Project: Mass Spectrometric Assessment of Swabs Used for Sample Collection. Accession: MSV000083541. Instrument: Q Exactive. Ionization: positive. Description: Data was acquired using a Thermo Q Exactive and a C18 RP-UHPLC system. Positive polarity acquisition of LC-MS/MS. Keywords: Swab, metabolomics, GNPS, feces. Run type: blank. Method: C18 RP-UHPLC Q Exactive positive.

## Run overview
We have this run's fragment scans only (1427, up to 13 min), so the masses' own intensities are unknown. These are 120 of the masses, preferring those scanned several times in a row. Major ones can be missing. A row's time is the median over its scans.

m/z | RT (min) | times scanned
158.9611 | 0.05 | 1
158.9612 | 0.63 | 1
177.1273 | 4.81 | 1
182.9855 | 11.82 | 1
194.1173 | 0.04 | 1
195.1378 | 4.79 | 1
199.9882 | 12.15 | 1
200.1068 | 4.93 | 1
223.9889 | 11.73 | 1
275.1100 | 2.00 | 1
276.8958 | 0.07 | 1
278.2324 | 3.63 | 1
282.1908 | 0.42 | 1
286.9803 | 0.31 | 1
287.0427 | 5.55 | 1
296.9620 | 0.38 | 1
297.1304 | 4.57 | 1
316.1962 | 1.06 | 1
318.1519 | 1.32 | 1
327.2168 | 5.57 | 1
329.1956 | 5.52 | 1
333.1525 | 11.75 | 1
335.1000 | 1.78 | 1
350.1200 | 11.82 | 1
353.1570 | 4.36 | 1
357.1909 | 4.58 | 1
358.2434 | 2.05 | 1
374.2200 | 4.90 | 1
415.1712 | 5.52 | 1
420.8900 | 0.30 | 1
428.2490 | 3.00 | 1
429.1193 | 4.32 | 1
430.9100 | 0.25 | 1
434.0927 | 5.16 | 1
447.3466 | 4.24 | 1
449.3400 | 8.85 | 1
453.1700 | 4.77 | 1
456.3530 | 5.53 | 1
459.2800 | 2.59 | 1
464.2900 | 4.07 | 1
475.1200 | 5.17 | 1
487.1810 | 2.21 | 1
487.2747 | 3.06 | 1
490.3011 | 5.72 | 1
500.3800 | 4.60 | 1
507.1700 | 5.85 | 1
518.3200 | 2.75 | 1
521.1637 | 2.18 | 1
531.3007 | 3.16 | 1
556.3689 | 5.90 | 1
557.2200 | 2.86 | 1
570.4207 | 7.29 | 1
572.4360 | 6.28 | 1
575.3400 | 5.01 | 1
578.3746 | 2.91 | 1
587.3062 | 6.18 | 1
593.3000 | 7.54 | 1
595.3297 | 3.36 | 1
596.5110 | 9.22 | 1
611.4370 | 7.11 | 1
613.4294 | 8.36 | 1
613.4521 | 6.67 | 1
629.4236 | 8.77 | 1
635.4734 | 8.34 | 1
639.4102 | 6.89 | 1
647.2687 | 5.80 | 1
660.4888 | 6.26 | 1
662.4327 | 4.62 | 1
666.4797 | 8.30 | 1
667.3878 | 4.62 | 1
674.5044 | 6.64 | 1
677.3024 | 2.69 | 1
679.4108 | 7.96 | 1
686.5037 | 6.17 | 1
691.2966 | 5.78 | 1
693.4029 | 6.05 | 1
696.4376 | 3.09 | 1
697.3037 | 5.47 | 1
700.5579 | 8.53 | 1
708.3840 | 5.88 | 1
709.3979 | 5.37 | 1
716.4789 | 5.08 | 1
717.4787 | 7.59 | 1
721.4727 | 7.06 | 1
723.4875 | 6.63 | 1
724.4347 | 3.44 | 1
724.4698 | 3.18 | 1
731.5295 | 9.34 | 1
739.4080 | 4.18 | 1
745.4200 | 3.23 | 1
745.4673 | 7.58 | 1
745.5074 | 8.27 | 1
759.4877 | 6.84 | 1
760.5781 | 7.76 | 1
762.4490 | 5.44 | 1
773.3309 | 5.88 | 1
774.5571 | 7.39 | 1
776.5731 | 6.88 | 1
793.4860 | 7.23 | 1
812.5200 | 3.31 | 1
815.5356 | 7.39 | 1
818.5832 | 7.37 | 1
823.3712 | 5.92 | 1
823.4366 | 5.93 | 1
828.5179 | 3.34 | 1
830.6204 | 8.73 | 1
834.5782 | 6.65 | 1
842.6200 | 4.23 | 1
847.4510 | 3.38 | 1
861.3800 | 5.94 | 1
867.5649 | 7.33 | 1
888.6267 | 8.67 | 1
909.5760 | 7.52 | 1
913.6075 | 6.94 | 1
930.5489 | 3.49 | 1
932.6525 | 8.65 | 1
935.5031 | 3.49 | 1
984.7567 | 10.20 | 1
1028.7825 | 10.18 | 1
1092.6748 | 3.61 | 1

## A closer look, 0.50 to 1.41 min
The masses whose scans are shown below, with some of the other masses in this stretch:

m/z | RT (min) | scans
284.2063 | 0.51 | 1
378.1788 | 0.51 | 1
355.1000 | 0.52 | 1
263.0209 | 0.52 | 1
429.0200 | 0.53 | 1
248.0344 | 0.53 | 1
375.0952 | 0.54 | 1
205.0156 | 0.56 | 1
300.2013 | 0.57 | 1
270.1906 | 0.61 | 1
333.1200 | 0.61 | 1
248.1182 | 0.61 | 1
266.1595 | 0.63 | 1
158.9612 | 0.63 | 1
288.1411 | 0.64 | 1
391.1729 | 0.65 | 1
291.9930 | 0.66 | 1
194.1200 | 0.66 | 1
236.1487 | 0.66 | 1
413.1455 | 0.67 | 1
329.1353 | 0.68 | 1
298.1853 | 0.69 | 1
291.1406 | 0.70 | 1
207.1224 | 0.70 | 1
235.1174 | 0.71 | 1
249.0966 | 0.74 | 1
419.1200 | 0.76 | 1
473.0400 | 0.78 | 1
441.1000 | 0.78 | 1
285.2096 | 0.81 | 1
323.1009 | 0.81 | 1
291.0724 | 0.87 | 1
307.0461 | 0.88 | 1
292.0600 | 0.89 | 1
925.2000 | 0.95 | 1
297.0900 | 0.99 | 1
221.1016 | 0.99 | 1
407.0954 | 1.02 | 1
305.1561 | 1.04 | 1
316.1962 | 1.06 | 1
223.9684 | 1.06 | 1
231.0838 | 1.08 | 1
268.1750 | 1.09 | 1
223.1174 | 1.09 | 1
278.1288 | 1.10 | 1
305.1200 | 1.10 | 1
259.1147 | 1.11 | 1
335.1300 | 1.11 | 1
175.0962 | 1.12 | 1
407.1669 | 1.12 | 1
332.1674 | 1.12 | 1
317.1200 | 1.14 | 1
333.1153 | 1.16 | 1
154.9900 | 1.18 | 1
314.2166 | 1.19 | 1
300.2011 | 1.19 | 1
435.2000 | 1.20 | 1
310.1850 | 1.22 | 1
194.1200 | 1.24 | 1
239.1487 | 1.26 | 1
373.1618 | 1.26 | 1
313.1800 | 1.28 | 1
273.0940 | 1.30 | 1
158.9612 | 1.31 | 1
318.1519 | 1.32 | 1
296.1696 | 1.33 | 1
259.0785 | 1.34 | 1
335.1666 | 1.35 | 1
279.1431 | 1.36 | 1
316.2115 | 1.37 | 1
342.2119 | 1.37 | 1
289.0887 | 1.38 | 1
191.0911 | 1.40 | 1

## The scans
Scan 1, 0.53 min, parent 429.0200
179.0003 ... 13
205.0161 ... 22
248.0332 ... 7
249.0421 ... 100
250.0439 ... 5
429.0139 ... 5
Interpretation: Tentative formulas, best first: C10H15N4O11P2+ 0.38. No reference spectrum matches.

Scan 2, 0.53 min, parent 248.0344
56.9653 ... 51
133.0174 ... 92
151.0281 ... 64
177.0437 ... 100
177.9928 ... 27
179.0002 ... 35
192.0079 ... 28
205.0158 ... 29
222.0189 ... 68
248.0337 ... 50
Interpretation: Likely calcium adduct ion: CaC9H10N3O3+.

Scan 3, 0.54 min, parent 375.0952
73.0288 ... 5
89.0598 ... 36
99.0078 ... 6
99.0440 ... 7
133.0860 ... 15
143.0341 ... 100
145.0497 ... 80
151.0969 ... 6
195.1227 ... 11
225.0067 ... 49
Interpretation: Likely formula C12H22O11S ([M+H]+, ion C12H23O11S+).
Possible structures for C12H22O11S [M+H]+ (probability):
  0.12 O=C(O)CC(C(=O)OCCOCCOCCOCCO)S(=O)(=O)O (in silico)
  0.03 O=C(CC(C(=O)O)S(=O)(=O)O)OCCOCCOCCOCCO (in silico)
  0.85 something else
Assigned peaks:
  m/z 73.0288 C3H5O2+
  m/z 89.0598 C4H9O2+
  m/z 99.0078 C4H3O3+
  m/z 99.0440 C5H7O2+
  m/z 143.0341 C6H7O4+
  m/z 145.0497 C6H9O4+
  m/z 151.0969 C6H15O4+
  m/z 195.1227 C8H19O5+
  m/z 225.0067 C6H9O7S+

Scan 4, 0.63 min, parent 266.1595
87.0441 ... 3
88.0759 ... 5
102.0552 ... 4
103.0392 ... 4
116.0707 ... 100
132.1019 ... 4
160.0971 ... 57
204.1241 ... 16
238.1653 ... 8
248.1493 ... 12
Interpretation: Likely formula C11H23NO6 ([M+H]+, ion C11H24NO6+). Likely class: Carboxylic acids and derivatives.
Possible structures for C11H23NO6 [M+H]+ (probability):
  0.12 O=CN(CCOCCO)CCOCCOCCO (in silico)
  0.88 something else
Assigned peaks:
  m/z 88.0759 C4H10NO+
  m/z 116.0707 C5H10NO2+
  m/z 132.1019 C6H14NO2+
  m/z 160.0971 C7H14NO3+
  m/z 204.1241 C9H18NO4+ loss of C2H6O2
  m/z 238.1653 C10H24NO5+ loss of CO
  m/z 248.1493 C11H22NO5+ loss of H2O

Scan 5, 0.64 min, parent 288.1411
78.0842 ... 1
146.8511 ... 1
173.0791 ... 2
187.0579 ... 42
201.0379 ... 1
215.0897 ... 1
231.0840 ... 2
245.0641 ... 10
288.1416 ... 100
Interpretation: Appears at about the same time as scan 4, and the two masses fit one molecule, C11H23NO6, as [M+H]+ there and [M+Na]+ here. The ion is then C11H23NNaO6+.
Assigned peaks:
  m/z 187.0579 C6H12NaO5+
  m/z 231.0840 C8H16NaO6+ loss of C3H7N
  m/z 288.1416 C11H23NNaO6+ precursor

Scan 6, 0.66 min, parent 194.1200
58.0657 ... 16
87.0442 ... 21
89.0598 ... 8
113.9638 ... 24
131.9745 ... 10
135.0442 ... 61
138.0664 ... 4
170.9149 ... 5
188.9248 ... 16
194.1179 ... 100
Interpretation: Small ions: 89.0598 C4H9O2+, 58.0657 C3H8N+. No confident formula. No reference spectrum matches.

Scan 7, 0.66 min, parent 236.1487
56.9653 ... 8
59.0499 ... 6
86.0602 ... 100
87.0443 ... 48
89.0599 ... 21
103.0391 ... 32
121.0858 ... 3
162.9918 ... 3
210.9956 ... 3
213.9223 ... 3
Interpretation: Likely formula C10H21NO5 ([M+H]+, ion C10H22NO5+).
Possible structures for C10H21NO5 [M+H]+ (probability):
  0.48 2-[2-(2-hydroxyethoxy)ethoxy]ethyl 4-aminobutanoate, NCCCC(=O)OCCOCCOCCO
  0.04 4-[2-[2-(2-hydroxyethoxy)ethoxy]ethoxy]butanamide, NC(=O)CCCOCCOCCOCCO
  0.48 something else
Assigned peaks:
  m/z 59.0499 C3H7O+
  m/z 86.0602 C4H8NO+
  m/z 87.0443 C4H7O2+
  m/z 89.0599 C4H9O2+
  m/z 103.0391 C4H7O3+

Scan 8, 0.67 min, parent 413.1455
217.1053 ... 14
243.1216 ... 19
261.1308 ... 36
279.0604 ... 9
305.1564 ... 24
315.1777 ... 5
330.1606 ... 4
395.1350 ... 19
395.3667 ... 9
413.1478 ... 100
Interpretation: Mass differences fit H2O to 395.1350. No confident formula. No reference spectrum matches.

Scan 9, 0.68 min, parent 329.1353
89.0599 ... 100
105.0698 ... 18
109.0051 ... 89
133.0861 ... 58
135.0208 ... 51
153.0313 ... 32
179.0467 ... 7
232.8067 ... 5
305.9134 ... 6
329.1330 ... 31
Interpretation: Small ions: 105.0698 C8H9+, 89.0599 C4H9O2+. Possible markers: 89.0599 (polyethylene glycol unit). Tentative formulas, best first: C12H26O8P+ 0.45; C17H22NaO5+ 0.12. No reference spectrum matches.

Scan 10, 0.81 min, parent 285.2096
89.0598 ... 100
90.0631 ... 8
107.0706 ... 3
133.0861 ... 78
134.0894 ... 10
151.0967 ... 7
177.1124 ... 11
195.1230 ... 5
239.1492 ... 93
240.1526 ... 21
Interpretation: Likely formula C12H26O6 ([M+NH4]+, ion C12H30NO6+). Likely class: Organooxygen compounds. What was isolated is the M+1 isotope of that ion.

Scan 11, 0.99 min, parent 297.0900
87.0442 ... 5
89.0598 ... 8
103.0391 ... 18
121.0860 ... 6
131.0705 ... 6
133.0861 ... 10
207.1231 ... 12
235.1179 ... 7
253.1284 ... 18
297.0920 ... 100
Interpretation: Small ions: 103.0391 C4H7O3+, 89.0598 C4H9O2+, 87.0442 C4H7O2+. Possible markers: 89.0598 (polyethylene glycol unit). No confident formula. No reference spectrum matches.

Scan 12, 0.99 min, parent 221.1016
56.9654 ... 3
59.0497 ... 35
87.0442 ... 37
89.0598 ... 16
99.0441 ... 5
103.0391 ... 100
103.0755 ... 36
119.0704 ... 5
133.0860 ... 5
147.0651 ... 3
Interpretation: Likely formula C9H16O6 ([M+H]+, ion C9H17O6+).
Assigned peaks:
  m/z 59.0497 C3H7O+
  m/z 87.0442 C4H7O2+
  m/z 89.0598 C4H9O2+
  m/z 99.0441 C5H7O2+
  m/z 103.0391 C4H7O3+
  m/z 103.0755 C5H11O2+
  m/z 119.0704 C5H11O3+

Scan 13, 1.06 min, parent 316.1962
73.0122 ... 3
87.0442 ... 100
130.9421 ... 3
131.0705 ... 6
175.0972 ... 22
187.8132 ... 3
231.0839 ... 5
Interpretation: Tentative composition C12H30NO8+.
Assigned peaks:
  m/z 87.0442 C4H7O2+
  m/z 131.0705 C6H11O3+

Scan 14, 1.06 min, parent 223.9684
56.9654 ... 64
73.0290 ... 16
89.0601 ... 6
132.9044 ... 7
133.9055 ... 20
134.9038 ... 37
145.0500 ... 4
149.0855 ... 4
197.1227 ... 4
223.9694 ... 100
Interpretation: Mass differences fit C3H9NO2 to 132.9044. No confident formula. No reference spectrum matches.

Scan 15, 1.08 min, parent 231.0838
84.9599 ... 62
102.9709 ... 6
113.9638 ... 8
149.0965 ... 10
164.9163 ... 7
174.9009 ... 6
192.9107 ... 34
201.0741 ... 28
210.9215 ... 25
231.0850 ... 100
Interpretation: Likely inorganic or metal-containing ion. This scan alone may not settle the call.

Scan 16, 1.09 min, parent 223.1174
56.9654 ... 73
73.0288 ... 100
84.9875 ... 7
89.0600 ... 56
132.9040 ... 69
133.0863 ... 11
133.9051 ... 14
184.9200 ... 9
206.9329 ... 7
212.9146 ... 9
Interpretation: Tentatively 2-[2-[2-(2-hydroxyethoxy)ethoxy]ethoxy]ethyl formate, O=COCCOCCOCCOCCO (C9H18O6, [M+H]+).
Possible structures for C9H18O6 [M+H]+ (probability):
  0.59 2-[2-[2-(2-hydroxyethoxy)ethoxy]ethoxy]ethyl formate, O=COCCOCCOCCOCCO
  0.41 something else
Assigned peaks:
  m/z 73.0288 C3H5O2+
  m/z 89.0600 C4H9O2+

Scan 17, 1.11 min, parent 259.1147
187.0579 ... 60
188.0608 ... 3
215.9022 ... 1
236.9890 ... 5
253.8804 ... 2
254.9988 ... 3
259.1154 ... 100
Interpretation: Tentative formulas, best first: C16H19OS+ 0.20. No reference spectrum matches.

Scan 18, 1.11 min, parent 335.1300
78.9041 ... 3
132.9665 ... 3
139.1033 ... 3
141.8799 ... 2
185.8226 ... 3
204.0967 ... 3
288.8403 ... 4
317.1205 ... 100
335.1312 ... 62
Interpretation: Mass differences fit H2O to 317.1205. Tentative formulas, best first: C18H23O4S+ 0.18. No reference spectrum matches.

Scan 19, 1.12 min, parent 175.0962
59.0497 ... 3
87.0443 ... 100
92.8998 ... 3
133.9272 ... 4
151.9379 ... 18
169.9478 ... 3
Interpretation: Tentative composition C8H15O4+. This spectrum alone may not be enough to confirm it.
Assigned peaks:
  m/z 87.0443 C4H7O2+ loss of C4H8O2

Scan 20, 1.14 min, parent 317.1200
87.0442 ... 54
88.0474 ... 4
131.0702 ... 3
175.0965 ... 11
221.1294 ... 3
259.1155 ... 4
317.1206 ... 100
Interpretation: Small ions: 87.0442 C4H7O2+. Tentative formulas, best first: C12H22NaO8+ 0.22. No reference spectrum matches.

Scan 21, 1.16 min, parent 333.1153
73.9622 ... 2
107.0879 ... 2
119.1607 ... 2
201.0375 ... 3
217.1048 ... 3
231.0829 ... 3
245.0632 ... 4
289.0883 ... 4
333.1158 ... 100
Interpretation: Tentative composition C12H22NaO9+.
Assigned peaks:
  m/z 201.0375 C6H10NaO6+
  m/z 217.1048 C8H18NaO5+
  m/z 231.0829 C8H16NaO6+
  m/z 245.0632 C8H14NaO7+ loss of C4H8O2
  m/z 289.0883 C10H18NaO8+ loss of C2H4O
  m/z 333.1158 C12H22NaO9+ precursor

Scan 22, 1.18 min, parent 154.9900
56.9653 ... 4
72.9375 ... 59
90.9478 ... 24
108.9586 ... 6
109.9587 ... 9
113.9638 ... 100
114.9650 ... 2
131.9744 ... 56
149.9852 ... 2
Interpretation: Likely inorganic or metal-containing ion.

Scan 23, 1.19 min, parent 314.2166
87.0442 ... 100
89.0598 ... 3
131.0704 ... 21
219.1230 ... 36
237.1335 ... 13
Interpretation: Tentative composition C13H32NO7+. This spectrum alone may not be enough to confirm it.
Possible structures for C13H28O7 [M+NH4]+ (probability):
  0.21 hexaethylene glycol monomethyl ether, COCCOCCOCCOCCOCCOCCO
  0.04 OCCCOCCOCCOCCOCCOCCO
  0.75 something else
Assigned peaks:
  m/z 87.0442 C4H7O2+
  m/z 131.0704 C6H11O3+
  m/z 219.1230 C10H19O5+
  m/z 237.1335 C10H21O6+

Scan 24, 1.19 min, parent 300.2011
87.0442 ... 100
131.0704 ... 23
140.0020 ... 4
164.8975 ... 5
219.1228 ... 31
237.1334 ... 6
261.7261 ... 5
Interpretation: Tentatively Hexaethylene glycol, OCCOCCOCCOCCOCCOCCO or a related isomer (C12H26O7, [M+NH4]+).
Possible structures for C12H26O7 [M+NH4]+ (probability):
  0.30 Hexaethylene glycol, OCCOCCOCCOCCOCCOCCO
  0.70 something else
Assigned peaks:
  m/z 87.0442 C4H7O2+
  m/z 131.0704 C6H11O3+
  m/z 219.1228 C10H19O5+
  m/z 237.1334 C10H21O6+

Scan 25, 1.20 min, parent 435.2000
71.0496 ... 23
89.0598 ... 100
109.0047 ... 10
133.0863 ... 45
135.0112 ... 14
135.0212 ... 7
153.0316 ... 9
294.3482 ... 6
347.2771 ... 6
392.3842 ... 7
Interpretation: Small ions: 89.0598 C4H9O2+, 71.0496 C4H7O+. Possible markers: 89.0598 (polyethylene glycol unit). No confident formula. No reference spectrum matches.

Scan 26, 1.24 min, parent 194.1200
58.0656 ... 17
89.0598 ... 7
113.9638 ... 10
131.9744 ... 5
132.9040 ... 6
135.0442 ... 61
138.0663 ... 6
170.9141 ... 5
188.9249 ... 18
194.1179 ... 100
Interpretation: Small ions: 89.0598 C4H9O2+, 58.0656 C3H8N+. No confident formula. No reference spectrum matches.

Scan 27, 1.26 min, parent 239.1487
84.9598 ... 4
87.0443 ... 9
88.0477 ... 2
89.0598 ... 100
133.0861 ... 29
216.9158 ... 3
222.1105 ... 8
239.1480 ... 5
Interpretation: Likely pentaethylene glycol, OCCOCCOCCOCCOCCO (C10H22O6, [M+H]+). Likely class: Organooxygen compounds.
Possible structures for C10H22O6 [M+H]+ (probability):
  0.83 pentaethylene glycol, OCCOCCOCCOCCOCCO
  0.17 something else
Assigned peaks:
  m/z 87.0443 C4H7O2+
  m/z 89.0598 C4H9O2+ (piece *CCOCCO)
  m/z 239.1480 C10H23O6+ precursor

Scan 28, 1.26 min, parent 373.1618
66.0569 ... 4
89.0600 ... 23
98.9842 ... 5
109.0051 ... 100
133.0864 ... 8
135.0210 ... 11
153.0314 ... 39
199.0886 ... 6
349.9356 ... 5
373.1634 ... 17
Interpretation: Small ions: 89.0600 C4H9O2+. Possible markers: 89.0600 (polyethylene glycol unit). Tentative formulas, best first: C14H30O9P+ 0.28; C19H26NaO6+ 0.15. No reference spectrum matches.

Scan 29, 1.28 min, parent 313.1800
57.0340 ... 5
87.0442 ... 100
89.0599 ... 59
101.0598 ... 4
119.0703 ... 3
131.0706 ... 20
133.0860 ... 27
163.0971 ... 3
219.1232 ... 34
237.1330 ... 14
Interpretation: Tentative composition C20H25O3+. This spectrum alone may not be enough to confirm it.
Assigned peaks:
  m/z 57.0340 C3H5O+
  m/z 87.0442 C4H7O2+
  m/z 101.0598 C5H9O2+
  m/z 131.0706 C6H11O3+

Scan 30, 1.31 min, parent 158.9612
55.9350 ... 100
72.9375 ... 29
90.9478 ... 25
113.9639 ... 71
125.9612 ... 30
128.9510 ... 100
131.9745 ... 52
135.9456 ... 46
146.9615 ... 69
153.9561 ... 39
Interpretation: Likely inorganic or metal-containing ion.

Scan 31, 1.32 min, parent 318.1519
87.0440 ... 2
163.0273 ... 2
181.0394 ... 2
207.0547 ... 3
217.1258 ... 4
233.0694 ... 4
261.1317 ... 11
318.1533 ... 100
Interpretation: Ion formula C12H25NNaO7+; adduct and structure open. This ion alone may not settle the call.

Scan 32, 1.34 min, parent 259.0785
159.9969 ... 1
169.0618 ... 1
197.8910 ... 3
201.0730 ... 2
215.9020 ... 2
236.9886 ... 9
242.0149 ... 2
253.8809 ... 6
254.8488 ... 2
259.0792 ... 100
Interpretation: Ion formula C9H16NaO7+; adduct and structure open. This ion alone may not settle the call.

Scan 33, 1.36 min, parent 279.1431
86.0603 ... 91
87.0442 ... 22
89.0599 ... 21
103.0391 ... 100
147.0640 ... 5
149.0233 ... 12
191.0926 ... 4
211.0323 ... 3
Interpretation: Tentative composition C12H23O7+.
Possible structures for C12H22O7 [M+H]+ (probability):
  0.43 1,4,7,10,13,16-hexaoxacyclooctadecan-2-one, O=C1COCCOCCOCCOCCOCCO1
  0.57 something else
Assigned peaks:
  m/z 87.0442 C4H7O2+
  m/z 89.0599 C4H9O2+
  m/z 103.0391 C4H7O3+
  m/z 149.0233 C8H5O3+
  m/z 191.0926 C8H15O5+ loss of C4H8O2

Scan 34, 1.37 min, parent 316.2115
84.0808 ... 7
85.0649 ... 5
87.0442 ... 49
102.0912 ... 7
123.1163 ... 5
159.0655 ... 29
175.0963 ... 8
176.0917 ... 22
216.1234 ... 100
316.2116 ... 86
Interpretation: Tentatively COC(=O)CCC(=O)OCCN1C(C)(C)CC(O)CC1(C)C (C16H29NO5, [M+H]+).
Possible structures for C16H29NO5 [M+H]+ (probability):
  0.63 COC(=O)CCC(=O)OCCN1C(C)(C)CC(O)CC1(C)C
  0.06 C=C(CC(=O)OC)OOCCN1C(C)(C)CC(O)CC1(C)C
  0.03 COC(=O)CCC(=O)OCCN1C(C)(C)CCC(O)C1(C)C
  0.28 something else
Assigned peaks:
  m/z 84.0808 C5H10N+
  m/z 85.0649 C5H9O+
  m/z 87.0442 C4H7O2+
  m/z 102.0912 C5H12NO+
  m/z 123.1163 C9H15+
  m/z 159.0655 C7H11O4+
  m/z 175.0963 C8H15O4+
  m/z 176.0917 C7H14NO4+
  m/z 216.1234 C10H18NO4+
  m/z 316.2116 C16H30NO5+ precursor

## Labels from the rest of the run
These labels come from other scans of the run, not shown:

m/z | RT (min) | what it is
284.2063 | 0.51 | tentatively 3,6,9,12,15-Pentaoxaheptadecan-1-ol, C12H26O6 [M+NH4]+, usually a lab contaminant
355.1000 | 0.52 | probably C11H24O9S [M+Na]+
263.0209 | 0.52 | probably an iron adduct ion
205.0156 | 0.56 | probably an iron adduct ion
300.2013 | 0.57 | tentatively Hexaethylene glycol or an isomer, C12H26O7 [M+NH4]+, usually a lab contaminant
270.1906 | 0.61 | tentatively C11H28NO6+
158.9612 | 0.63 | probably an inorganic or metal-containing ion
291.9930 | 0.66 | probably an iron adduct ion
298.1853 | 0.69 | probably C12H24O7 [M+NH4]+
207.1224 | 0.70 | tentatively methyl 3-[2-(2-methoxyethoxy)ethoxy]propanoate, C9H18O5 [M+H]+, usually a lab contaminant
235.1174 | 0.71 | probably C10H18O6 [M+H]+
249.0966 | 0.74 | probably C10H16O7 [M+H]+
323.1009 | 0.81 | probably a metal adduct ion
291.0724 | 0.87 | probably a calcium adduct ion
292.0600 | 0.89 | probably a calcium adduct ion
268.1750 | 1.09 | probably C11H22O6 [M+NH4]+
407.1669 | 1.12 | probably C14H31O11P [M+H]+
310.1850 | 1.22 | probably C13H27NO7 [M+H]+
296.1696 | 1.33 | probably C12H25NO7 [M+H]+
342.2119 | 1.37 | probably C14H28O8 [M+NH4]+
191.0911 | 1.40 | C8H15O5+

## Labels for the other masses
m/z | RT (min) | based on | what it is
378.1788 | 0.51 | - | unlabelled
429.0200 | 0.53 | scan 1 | unlabelled
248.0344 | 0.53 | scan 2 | probably a calcium adduct ion
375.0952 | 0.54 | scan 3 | probably C12H22O11S [M+H]+
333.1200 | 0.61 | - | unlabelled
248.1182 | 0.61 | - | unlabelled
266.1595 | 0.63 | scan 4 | probably C11H23NO6 [M+H]+
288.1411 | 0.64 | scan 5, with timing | probably [M+Na]+ of the molecule that gives 266.1595 (C11H23NO6)
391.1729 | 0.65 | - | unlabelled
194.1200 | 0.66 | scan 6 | unlabelled
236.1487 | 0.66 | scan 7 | probably C10H21NO5 [M+H]+
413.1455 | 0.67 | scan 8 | unlabelled
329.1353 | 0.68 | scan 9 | unlabelled
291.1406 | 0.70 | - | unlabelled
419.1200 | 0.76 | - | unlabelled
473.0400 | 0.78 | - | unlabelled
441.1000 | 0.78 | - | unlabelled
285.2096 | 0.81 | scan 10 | perhaps an isotope peak of C12H30NO6+
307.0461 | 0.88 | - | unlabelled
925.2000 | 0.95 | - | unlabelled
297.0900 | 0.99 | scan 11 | unlabelled
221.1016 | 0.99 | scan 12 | probably C9H16O6 [M+H]+
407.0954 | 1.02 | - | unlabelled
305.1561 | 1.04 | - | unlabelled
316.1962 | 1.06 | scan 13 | tentatively C12H30NO8+
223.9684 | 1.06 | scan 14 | unlabelled
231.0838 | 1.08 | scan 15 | probably an inorganic or metal-containing ion
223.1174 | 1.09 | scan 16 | tentatively 2-[2-[2-(2-hydroxyethoxy)ethoxy]ethoxy]ethyl formate, C9H18O6 [M+H]+, usually a lab contaminant
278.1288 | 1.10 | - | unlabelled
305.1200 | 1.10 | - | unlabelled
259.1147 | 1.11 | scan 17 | unlabelled
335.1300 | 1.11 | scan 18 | unlabelled
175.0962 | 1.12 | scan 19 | tentatively C8H15O4+
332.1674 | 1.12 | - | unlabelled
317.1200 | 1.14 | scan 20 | unlabelled
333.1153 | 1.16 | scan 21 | tentatively C12H22NaO9+
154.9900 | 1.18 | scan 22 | probably an inorganic or metal-containing ion
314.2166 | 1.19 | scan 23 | tentatively C13H32NO7+
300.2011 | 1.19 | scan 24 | tentatively Hexaethylene glycol or an isomer, C12H26O7 [M+NH4]+, usually a lab contaminant
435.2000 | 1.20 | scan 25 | unlabelled
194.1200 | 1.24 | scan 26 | unlabelled
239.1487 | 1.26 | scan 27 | likely pentaethylene glycol, C10H22O6 [M+H]+, usually a lab contaminant
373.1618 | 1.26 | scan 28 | unlabelled
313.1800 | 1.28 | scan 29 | tentatively C20H25O3+
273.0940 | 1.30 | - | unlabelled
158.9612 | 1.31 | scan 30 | probably an inorganic or metal-containing ion
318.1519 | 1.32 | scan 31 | probably C12H25NNaO7+
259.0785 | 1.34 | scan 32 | probably C9H16NaO7+
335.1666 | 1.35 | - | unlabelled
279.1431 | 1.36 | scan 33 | tentatively C12H23O7+
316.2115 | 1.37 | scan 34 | tentatively COC(=O)CCC(=O)OCCN1C(C)(C)CC(O)CC1(C)C, C16H29NO5 [M+H]+, usually a lab contaminant
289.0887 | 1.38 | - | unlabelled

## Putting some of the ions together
- At 0.63 min, 2 masses probably come from one molecule, C11H23NO6: 266.1595 [M+H]+ and 288.1411 [M+Na]+.